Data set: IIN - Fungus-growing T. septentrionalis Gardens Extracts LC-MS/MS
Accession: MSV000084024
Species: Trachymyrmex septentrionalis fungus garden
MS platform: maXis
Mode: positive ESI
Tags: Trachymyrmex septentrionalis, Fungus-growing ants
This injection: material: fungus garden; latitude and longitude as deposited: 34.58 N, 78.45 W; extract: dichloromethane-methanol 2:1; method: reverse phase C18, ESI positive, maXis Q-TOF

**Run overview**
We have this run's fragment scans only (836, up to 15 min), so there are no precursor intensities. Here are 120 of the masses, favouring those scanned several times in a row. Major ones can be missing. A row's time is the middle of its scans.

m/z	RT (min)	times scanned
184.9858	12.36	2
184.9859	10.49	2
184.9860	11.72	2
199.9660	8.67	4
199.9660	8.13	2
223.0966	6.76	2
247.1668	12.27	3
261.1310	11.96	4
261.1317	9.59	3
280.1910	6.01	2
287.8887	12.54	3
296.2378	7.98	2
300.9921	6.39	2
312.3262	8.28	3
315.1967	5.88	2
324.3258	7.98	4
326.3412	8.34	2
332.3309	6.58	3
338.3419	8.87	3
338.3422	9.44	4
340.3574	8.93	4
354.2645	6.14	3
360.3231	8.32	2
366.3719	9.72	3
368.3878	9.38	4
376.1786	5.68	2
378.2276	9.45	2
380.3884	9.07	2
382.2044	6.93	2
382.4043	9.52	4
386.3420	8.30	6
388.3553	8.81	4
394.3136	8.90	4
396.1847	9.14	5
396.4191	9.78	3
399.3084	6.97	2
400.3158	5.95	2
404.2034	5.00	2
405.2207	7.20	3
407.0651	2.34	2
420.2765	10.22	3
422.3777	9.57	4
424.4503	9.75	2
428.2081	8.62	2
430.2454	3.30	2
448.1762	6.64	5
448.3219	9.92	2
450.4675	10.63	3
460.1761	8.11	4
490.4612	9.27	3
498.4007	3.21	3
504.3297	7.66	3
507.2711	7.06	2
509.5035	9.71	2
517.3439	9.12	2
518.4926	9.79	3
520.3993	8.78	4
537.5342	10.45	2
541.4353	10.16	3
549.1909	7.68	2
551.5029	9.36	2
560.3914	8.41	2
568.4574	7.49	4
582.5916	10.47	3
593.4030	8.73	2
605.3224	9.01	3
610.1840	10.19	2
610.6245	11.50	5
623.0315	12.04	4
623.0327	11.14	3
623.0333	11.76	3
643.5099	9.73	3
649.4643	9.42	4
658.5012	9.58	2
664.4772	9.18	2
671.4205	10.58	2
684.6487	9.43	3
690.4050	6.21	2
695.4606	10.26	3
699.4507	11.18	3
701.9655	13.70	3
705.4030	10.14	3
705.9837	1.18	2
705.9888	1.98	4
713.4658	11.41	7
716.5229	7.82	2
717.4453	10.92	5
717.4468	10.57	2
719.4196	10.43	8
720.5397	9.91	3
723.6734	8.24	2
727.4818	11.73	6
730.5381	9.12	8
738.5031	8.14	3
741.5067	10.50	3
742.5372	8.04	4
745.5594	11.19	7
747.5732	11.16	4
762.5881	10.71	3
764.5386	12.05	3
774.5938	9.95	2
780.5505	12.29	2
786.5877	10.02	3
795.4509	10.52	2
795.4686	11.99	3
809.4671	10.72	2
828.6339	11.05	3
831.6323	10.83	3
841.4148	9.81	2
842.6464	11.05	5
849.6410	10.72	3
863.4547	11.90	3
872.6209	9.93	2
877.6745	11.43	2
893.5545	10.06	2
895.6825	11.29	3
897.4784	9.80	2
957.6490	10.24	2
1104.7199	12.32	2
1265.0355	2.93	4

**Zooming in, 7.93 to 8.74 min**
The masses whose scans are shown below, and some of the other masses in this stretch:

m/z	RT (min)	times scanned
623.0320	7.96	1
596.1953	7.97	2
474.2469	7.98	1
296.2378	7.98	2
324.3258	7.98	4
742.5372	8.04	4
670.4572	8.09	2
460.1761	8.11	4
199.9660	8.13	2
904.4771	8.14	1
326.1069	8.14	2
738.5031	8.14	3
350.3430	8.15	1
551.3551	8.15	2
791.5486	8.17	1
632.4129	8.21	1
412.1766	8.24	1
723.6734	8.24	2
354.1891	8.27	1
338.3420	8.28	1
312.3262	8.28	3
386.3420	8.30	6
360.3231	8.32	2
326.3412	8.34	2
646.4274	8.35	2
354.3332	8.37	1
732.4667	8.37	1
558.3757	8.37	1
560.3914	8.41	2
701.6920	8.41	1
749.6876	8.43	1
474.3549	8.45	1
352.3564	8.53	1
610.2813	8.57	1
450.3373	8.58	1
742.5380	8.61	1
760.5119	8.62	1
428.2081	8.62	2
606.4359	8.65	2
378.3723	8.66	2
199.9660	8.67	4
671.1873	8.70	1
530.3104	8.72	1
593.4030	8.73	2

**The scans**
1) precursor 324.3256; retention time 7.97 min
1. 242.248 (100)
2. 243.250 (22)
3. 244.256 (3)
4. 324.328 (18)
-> Likely formula C21H41NO ([M+H]+, ion C21H42NO+).
Chance of each structure for C21H41NO [M+H]+:
  CCCCCCCCCCCCCCC(=O)NC1CCCCC1 (in silico) 0.10
  none of these 0.90
Peak formulas, by exact mass:
  m/z 242.248 C15H32NO+ (loss of C6H10)
  m/z 324.328 C21H42NO+ (precursor)

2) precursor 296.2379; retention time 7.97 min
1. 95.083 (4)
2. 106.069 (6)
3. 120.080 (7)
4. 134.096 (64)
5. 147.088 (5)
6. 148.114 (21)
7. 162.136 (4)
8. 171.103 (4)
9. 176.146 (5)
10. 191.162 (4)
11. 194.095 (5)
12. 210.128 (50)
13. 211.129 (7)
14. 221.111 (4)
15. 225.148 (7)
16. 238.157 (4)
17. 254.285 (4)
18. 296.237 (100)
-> Likely formula C21H29N ([M+H]+, ion C21H30N+). This scan alone may not settle the call.
Peak formulas, by exact mass:
  m/z 120.080 C8H10N+
  m/z 134.096 C9H12N+
  m/z 210.128 C15H16N+ (loss of C6H14)
  m/z 238.157 C17H20N+ (loss of C4H10)
  m/z 296.237 C21H30N+ (precursor)

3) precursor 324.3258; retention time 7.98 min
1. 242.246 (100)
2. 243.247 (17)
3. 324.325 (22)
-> Likely formula C21H41NO ([M+H]+, ion C21H42NO+).
Chance of each structure for C21H41NO [M+H]+:
  CCCCCCCCCCCCCCC(=O)NC1CCCCC1 (in silico) 0.10
  none of these 0.90
Peak formulas, by exact mass:
  m/z 242.246 C15H32NO+ (loss of C6H10)
  m/z 324.325 C21H42NO+ (precursor)

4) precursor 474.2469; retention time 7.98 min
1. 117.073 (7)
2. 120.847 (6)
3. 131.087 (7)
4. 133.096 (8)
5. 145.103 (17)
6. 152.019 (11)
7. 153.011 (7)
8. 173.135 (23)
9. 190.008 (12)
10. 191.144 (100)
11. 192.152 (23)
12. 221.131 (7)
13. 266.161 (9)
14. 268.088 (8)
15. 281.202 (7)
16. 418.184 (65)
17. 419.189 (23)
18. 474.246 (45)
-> Precursor loses C4H8 to 418.184. By mass alone: 133.096 C5H13N2O2+.

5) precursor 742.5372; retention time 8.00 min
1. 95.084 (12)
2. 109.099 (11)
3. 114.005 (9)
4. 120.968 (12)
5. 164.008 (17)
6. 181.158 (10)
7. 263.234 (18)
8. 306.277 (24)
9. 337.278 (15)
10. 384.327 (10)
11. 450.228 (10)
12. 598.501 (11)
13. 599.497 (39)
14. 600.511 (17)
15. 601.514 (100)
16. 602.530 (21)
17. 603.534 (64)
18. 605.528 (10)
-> phosphatidylethanolamine; PE 36:3; C41H76NO8P; [M+H]+.
Peak formulas, by exact mass:
  m/z 120.968 C2H2O4P+
  m/z 181.158 C12H21O+
  m/z 306.277 C20H36NO+
  m/z 384.327 C26H42NO+
  m/z 450.228 C20H37NO8P+
  m/z 600.511 C35H71NO4P+
  m/z 602.530 C35H73NO4P+
  m/z 603.534 C39H71O4+
  m/z 605.528 C35H74O5P+

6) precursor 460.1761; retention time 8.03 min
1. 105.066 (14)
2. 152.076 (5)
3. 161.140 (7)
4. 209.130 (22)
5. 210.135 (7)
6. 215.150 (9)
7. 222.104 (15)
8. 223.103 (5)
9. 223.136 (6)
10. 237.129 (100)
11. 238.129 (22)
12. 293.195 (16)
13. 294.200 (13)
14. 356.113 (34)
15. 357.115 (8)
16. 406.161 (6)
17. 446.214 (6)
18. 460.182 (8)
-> By mass alone: 161.140 C6H17N4O+. Candidate ion formulas, none certain: C22H31NNaO6S+, score 0.09.

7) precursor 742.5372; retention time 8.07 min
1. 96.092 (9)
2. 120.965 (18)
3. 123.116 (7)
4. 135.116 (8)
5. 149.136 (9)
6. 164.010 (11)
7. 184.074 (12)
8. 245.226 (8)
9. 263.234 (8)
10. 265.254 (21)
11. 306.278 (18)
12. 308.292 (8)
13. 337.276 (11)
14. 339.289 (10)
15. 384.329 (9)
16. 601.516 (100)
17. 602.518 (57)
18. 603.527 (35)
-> Composition C41H77NO8P+; not identified further. Class: Glycerophospholipids.
Peak formulas, by exact mass:
  m/z 123.116 C9H15+
  m/z 135.116 C10H15+
  m/z 164.010 C4H7NO4P+
  m/z 184.074 C5H15NO4P+
  m/z 245.226 C18H29+
  m/z 265.254 C18H33O+
  m/z 306.278 C20H36NO+
  m/z 339.289 C21H39O3+
  m/z 601.516 C39H69O4+

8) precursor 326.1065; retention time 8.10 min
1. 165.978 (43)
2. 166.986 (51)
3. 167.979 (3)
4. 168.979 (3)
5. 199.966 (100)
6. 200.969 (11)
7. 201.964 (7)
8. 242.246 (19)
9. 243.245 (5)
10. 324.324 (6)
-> Tentative composition C16H24NS3+.
Peak formulas, by exact mass:
  m/z 165.978 C7H4NS2+
  m/z 199.966 C7H6NS3+

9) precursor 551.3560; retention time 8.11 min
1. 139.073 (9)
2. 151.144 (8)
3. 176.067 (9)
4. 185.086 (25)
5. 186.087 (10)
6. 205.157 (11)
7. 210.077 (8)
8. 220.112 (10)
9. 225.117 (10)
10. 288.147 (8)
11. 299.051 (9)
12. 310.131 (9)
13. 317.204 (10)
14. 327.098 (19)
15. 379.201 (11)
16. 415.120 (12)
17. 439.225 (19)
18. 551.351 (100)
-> Tentative composition C29H52NaO8+. This scan alone may not settle the call.

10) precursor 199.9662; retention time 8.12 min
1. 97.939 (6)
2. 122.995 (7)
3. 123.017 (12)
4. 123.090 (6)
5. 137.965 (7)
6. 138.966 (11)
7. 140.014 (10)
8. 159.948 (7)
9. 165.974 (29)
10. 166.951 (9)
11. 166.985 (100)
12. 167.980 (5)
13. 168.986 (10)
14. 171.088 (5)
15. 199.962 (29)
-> Likely formula C7H5NS3 ([M+H]+, ion C7H6NS3+). This scan alone may not settle the call.

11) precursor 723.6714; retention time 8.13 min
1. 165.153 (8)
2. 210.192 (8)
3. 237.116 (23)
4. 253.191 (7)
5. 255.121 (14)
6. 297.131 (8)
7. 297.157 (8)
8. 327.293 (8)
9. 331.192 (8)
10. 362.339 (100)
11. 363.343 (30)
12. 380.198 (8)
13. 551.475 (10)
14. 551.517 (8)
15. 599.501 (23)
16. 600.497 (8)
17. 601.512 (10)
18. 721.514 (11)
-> The ion at 362.339 would be the monomer if this is a proton-bound dimer.

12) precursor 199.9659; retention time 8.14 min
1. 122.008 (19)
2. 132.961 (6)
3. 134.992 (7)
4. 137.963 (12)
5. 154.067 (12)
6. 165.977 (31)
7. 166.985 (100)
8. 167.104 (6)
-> Likely formula C7H5NS3 ([M+H]+, ion C7H6NS3+).
Chance of each structure for C7H5NS3 [M+H]+:
  2-(disulfanyl)-1,3-benzothiazole, SSc1nc2ccccc2s1 0.20
  none of these 0.80
Peak formulas, by exact mass:
  m/z 165.977 C7H4NS2+ (loss of H2S)

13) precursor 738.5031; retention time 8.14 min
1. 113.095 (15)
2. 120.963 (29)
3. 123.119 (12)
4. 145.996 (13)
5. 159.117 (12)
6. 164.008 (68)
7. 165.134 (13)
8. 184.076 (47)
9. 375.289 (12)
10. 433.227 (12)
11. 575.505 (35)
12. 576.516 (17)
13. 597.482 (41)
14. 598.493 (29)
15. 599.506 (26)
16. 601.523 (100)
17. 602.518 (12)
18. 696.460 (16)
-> Tentative composition C39H74NNaO8P+. Class: Glycerophospholipids.
Peak formulas, by exact mass:
  m/z 113.095 C7H13O+
  m/z 159.117 C12H15+
  m/z 164.008 C2H8NNaO4P+
  m/z 184.076 C12H10NO+
  m/z 597.482 C37H66NaO4+
  m/z 602.518 C38H68NO4+
  m/z 696.460 C36H68NNaO8P+ (loss of C3H6)

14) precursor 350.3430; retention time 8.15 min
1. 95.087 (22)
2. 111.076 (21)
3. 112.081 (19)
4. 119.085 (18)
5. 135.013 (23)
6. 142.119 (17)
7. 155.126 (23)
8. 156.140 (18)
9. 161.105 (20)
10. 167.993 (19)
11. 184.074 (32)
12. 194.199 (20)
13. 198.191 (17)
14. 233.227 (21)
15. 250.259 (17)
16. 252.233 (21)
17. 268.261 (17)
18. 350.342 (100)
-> By mass alone: 119.085 C9H11+.

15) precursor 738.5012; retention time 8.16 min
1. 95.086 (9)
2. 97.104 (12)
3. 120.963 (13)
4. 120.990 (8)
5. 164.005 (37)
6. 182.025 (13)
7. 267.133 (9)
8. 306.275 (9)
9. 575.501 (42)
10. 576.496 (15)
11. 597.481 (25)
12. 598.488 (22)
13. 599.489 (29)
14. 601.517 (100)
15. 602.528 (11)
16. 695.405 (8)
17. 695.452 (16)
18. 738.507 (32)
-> Tentatively the lipid PE 34:2 (C39H74NO8P, [M+Na]+).
Peak formulas, by exact mass:
  m/z 95.086 C7H11+
  m/z 120.990 C4H2NaO3+
  m/z 306.275 C18H37NNaO+
  m/z 598.488 C33H70NNaO4P+
  m/z 601.517 C37H70NaO4+
  m/z 602.528 C35H73NO4P+
  m/z 738.507 C39H74NNaO8P+ (precursor)

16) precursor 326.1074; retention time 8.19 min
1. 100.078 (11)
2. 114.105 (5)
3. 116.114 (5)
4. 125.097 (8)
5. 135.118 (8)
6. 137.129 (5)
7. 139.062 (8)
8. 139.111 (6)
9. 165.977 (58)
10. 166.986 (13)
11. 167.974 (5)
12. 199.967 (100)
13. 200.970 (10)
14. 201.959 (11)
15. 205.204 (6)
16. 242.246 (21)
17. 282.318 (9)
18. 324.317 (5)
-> By mass alone: 135.118 C10H15+, 125.097 C8H13O+.

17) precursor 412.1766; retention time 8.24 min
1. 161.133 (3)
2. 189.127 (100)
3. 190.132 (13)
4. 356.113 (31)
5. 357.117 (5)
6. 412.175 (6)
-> Reads as metal adduct ion.

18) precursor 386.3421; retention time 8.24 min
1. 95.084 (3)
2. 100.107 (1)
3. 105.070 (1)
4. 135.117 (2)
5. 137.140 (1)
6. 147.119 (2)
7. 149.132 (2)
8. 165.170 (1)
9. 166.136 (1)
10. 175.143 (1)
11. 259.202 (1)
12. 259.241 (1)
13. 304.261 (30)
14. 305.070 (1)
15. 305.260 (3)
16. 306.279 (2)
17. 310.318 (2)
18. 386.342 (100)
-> Tentative composition C26H44NO+.
Chance of each structure for C26H43NO [M+H]+:
  C=C1CCC2C(CC)(CCC3C(C)(C(=O)NC4CCCCC4)CCCC23C)C1 0.14
  CC1CCC2C(CCC3C2CCC2(C)C(C(=O)NC4CCCCC4)CCC32)C1 0.12
  C=CC1(C)CCC2C(CCC3C(C)(C(=O)NC4CCCCC4)CCCC23C)C1 0.07
  none of these 0.67
Peak formulas, by exact mass:
  m/z 105.070 C8H9+
  m/z 135.117 C10H15+
  m/z 149.132 C11H17+
  m/z 259.241 C19H31+
  m/z 304.261 C20H34NO+ (loss of C6H10)
  m/z 306.279 C20H36NO+ (loss of C6H8)

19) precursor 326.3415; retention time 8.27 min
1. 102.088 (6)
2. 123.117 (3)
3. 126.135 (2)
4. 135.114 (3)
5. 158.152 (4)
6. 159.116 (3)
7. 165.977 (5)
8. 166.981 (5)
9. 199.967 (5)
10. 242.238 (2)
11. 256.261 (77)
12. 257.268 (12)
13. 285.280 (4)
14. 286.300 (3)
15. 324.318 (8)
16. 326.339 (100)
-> [M+H]+ of C21H43NO; a weak lead is amylamine-C16:0, CCCCCCCCCCCCCCCC(=O)NCCCCC or something close to it. Class: Fatty Acyls.
Chance of each structure for C21H43NO [M+H]+:
  amylamine-C16:0, CCCCCCCCCCCCCCCC(=O)NCCCCC 0.20
  none of these 0.80
Peak formulas, by exact mass:
  m/z 256.261 C16H34NO+ (loss of C5H10)
  m/z 326.339 C21H44NO+ (precursor)

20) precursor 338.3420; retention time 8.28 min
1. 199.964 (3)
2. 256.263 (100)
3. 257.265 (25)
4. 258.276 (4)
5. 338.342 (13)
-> [M+H]+ of C22H43NO; a weak lead is N-cyclohexylhexadecanamide, CCCCCCCCCCCCCCCC(=O)NC1CCCCC1 or something close to it. This scan alone may not settle the call.
Peak formulas, by exact mass:
  m/z 256.263 C16H34NO+ (loss of C6H10)
  m/z 338.342 C22H44NO+ (precursor)

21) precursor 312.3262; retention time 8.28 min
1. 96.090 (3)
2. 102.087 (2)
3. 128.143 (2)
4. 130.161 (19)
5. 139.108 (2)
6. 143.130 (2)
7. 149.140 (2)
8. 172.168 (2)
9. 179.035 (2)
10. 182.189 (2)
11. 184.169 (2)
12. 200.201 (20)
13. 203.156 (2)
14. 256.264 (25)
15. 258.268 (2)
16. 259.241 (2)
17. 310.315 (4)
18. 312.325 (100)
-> Likely formula C20H41NO ([M+H]+, ion C20H42NO+).
Chance of each structure for C20H41NO [M+H]+:
  N,N-dibutyldodecanamide, CCCCCCCCCCCC(=O)N(CCCC)CCCC 0.14
  none of these 0.86
Peak formulas, by exact mass:
  m/z 128.143 C8H18N+
  m/z 182.189 C12H24N+
  m/z 184.169 C11H22NO+
  m/z 200.201 C12H26NO+
  m/z 256.264 C16H34NO+ (loss of C4H8)
  m/z 312.325 C20H42NO+ (precursor)

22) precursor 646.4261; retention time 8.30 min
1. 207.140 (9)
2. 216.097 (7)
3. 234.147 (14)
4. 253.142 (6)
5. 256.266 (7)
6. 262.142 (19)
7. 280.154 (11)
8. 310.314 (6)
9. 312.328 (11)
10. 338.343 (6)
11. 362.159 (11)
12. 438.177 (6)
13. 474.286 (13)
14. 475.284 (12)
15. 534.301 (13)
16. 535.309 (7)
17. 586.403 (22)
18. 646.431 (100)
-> Tentative composition C35H61NNaO8+. This scan alone may not settle the call.
Peak formulas, by exact mass:
  m/z 207.140 C13H19O2+
  m/z 280.154 C15H22NO4+
  m/z 312.328 C20H42NO+
  m/z 338.343 C22H44NO+
  m/z 362.159 C17H25NNaO6+
  m/z 474.286 C25H41NNaO6+
  m/z 534.301 C27H45NNaO8+
  m/z 586.403 C33H57NNaO6+ (loss of C2H4O2)
  m/z 646.431 C35H61NNaO8+ (precursor)

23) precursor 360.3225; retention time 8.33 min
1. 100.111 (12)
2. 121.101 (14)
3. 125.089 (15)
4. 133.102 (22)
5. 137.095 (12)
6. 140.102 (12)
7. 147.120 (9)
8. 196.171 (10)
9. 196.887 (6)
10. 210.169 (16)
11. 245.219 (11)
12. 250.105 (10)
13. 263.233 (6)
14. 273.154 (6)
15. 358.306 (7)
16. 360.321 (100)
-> Comes out with scan 20, and together they fit one molecule, C22H43NO, as [M+H]+ there and [M+Na]+ here. So this ion is probably C22H43NNaO+.

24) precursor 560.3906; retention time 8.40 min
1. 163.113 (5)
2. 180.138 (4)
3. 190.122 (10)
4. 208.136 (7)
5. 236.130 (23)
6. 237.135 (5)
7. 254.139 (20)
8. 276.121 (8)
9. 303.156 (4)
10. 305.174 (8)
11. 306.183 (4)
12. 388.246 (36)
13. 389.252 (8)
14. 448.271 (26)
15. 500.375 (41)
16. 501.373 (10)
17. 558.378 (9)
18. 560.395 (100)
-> Likely formula C31H55NO6 ([M+Na]+, ion C31H55NNaO6+).
Peak formulas, by exact mass:
  m/z 163.113 C11H15O+
  m/z 180.138 C11H18NO+
  m/z 190.122 C12H16NO+
  m/z 254.139 C13H20NO4+
  m/z 303.156 C16H24NaO4+
  m/z 388.246 C21H35NNaO4+
  m/z 500.375 C31H50NO4+
  m/z 560.395 C31H55NNaO6+ (precursor)

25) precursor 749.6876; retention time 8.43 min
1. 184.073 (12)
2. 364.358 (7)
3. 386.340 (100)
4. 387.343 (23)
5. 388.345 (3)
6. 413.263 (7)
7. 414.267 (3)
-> Tentative composition C48H90N2NaO2+.

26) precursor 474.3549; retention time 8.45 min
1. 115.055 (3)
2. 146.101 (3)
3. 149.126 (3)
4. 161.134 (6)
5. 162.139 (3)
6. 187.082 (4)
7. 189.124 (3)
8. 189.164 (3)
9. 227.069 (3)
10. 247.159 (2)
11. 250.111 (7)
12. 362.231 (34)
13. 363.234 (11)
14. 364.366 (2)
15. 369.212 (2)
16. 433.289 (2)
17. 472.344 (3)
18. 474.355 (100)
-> Tentative composition C27H49NNaO4+. Another ion of the same compound would help confirm this.
Peak formulas, by exact mass:
  m/z 115.055 C9H7+
  m/z 161.134 C12H17+
  m/z 189.124 C11H18NaO+
  m/z 189.164 C14H21+
  m/z 362.231 C19H33NNaO4+
  m/z 474.355 C27H49NNaO4+ (precursor)

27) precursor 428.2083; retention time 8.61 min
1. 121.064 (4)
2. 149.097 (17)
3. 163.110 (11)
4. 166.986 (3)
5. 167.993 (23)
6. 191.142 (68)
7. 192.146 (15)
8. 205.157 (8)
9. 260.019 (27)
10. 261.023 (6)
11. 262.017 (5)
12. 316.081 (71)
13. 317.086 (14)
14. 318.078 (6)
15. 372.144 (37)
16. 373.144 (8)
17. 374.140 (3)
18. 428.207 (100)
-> Likely formula C25H33NOS2 ([M+H]+, ion C25H34NOS2+). Class: Benzothiazoles.
Peak formulas, by exact mass:
  m/z 121.064 C8H9O+
  m/z 149.097 C10H13O+
  m/z 163.110 C11H15O+
  m/z 167.993 C7H6NS2+
  m/z 191.142 C13H19O+
  m/z 205.157 C14H21O+
  m/z 260.019 C13H10NOS2+
  m/z 316.081 C17H18NOS2+
  m/z 372.144 C21H26NOS2+ (loss of C4H8)
  m/z 428.207 C25H34NOS2+ (precursor)

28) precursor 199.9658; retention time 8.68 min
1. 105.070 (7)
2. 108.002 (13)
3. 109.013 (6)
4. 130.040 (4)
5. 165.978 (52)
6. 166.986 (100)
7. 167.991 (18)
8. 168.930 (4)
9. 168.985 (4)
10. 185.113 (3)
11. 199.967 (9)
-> Likely formula C7H5NS3 ([M+H]+, ion C7H6NS3+).
Chance of each structure for C7H5NS3 [M+H]+:
  2-(disulfanyl)-1,3-benzothiazole, SSc1nc2ccccc2s1 0.32
  none of these 0.68
Peak formulas, by exact mass:
  m/z 165.978 C7H4NS2+ (loss of H2S)
  m/z 199.967 C7H6NS3+ (precursor)

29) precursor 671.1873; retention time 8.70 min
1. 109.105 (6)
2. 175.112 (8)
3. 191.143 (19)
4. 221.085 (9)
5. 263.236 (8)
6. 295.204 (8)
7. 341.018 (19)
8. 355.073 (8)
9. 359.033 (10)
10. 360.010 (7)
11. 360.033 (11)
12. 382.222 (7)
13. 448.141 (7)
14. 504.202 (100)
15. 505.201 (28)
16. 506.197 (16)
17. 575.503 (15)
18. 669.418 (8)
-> Candidate ion formulas, none certain: C23H35N4O19+, score 0.09.

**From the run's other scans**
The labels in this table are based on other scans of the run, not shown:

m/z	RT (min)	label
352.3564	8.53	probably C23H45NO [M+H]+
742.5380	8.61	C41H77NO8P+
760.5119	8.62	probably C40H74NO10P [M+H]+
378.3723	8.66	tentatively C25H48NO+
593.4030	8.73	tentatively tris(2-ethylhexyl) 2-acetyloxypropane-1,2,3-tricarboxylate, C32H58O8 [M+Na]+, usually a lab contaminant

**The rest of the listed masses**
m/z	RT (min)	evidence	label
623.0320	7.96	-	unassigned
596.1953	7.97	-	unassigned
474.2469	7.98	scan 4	unassigned
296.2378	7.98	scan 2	probably C21H29N [M+H]+
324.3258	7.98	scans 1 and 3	probably C21H41NO [M+H]+
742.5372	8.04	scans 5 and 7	PE 36:3, C41H76NO8P [M+H]+
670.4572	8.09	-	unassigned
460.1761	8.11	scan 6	unassigned
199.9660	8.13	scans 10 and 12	probably C7H5NS3 [M+H]+
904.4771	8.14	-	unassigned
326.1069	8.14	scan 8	tentatively C16H24NS3+
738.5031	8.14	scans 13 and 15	tentatively PE 34:2, C39H74NO8P [M+Na]+
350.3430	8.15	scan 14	unassigned
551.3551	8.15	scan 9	tentatively C29H52NaO8+
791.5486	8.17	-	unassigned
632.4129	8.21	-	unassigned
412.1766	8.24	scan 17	probably a metal adduct ion
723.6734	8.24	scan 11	unassigned
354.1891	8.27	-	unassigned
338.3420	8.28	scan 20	tentatively N-cyclohexylhexadecanamide or an isomer, C22H43NO [M+H]+, usually a lab contaminant
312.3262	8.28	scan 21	probably C20H41NO [M+H]+
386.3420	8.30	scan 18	tentatively C26H44NO+
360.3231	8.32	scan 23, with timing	probably [M+Na]+ of the molecule that gives 338.3420 (tentatively N-cyclohexylhexadecanamide or an isomer), usually a lab contaminant
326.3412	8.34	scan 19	tentatively amylamine-C16:0 or an isomer, C21H43NO [M+H]+, usually a lab contaminant
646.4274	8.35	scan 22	tentatively C35H61NNaO8+
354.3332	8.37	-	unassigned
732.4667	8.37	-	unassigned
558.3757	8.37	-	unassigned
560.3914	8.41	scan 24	probably C31H55NO6 [M+Na]+
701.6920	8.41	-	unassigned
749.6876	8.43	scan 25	tentatively C48H90N2NaO2+
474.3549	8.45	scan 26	tentatively C27H49NNaO4+
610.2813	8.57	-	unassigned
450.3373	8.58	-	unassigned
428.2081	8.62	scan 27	probably C25H33NOS2 [M+H]+
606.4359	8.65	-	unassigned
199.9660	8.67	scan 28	probably C7H5NS3 [M+H]+
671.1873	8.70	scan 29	unassigned
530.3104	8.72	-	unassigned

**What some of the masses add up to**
- At 8.28 min, 2 masses probably come from one molecule, tentatively N-cyclohexylhexadecanamide or an isomer (C22H43NO), usually a lab contaminant: 338.3420 [M+H]+ and 360.3231 [M+Na]+.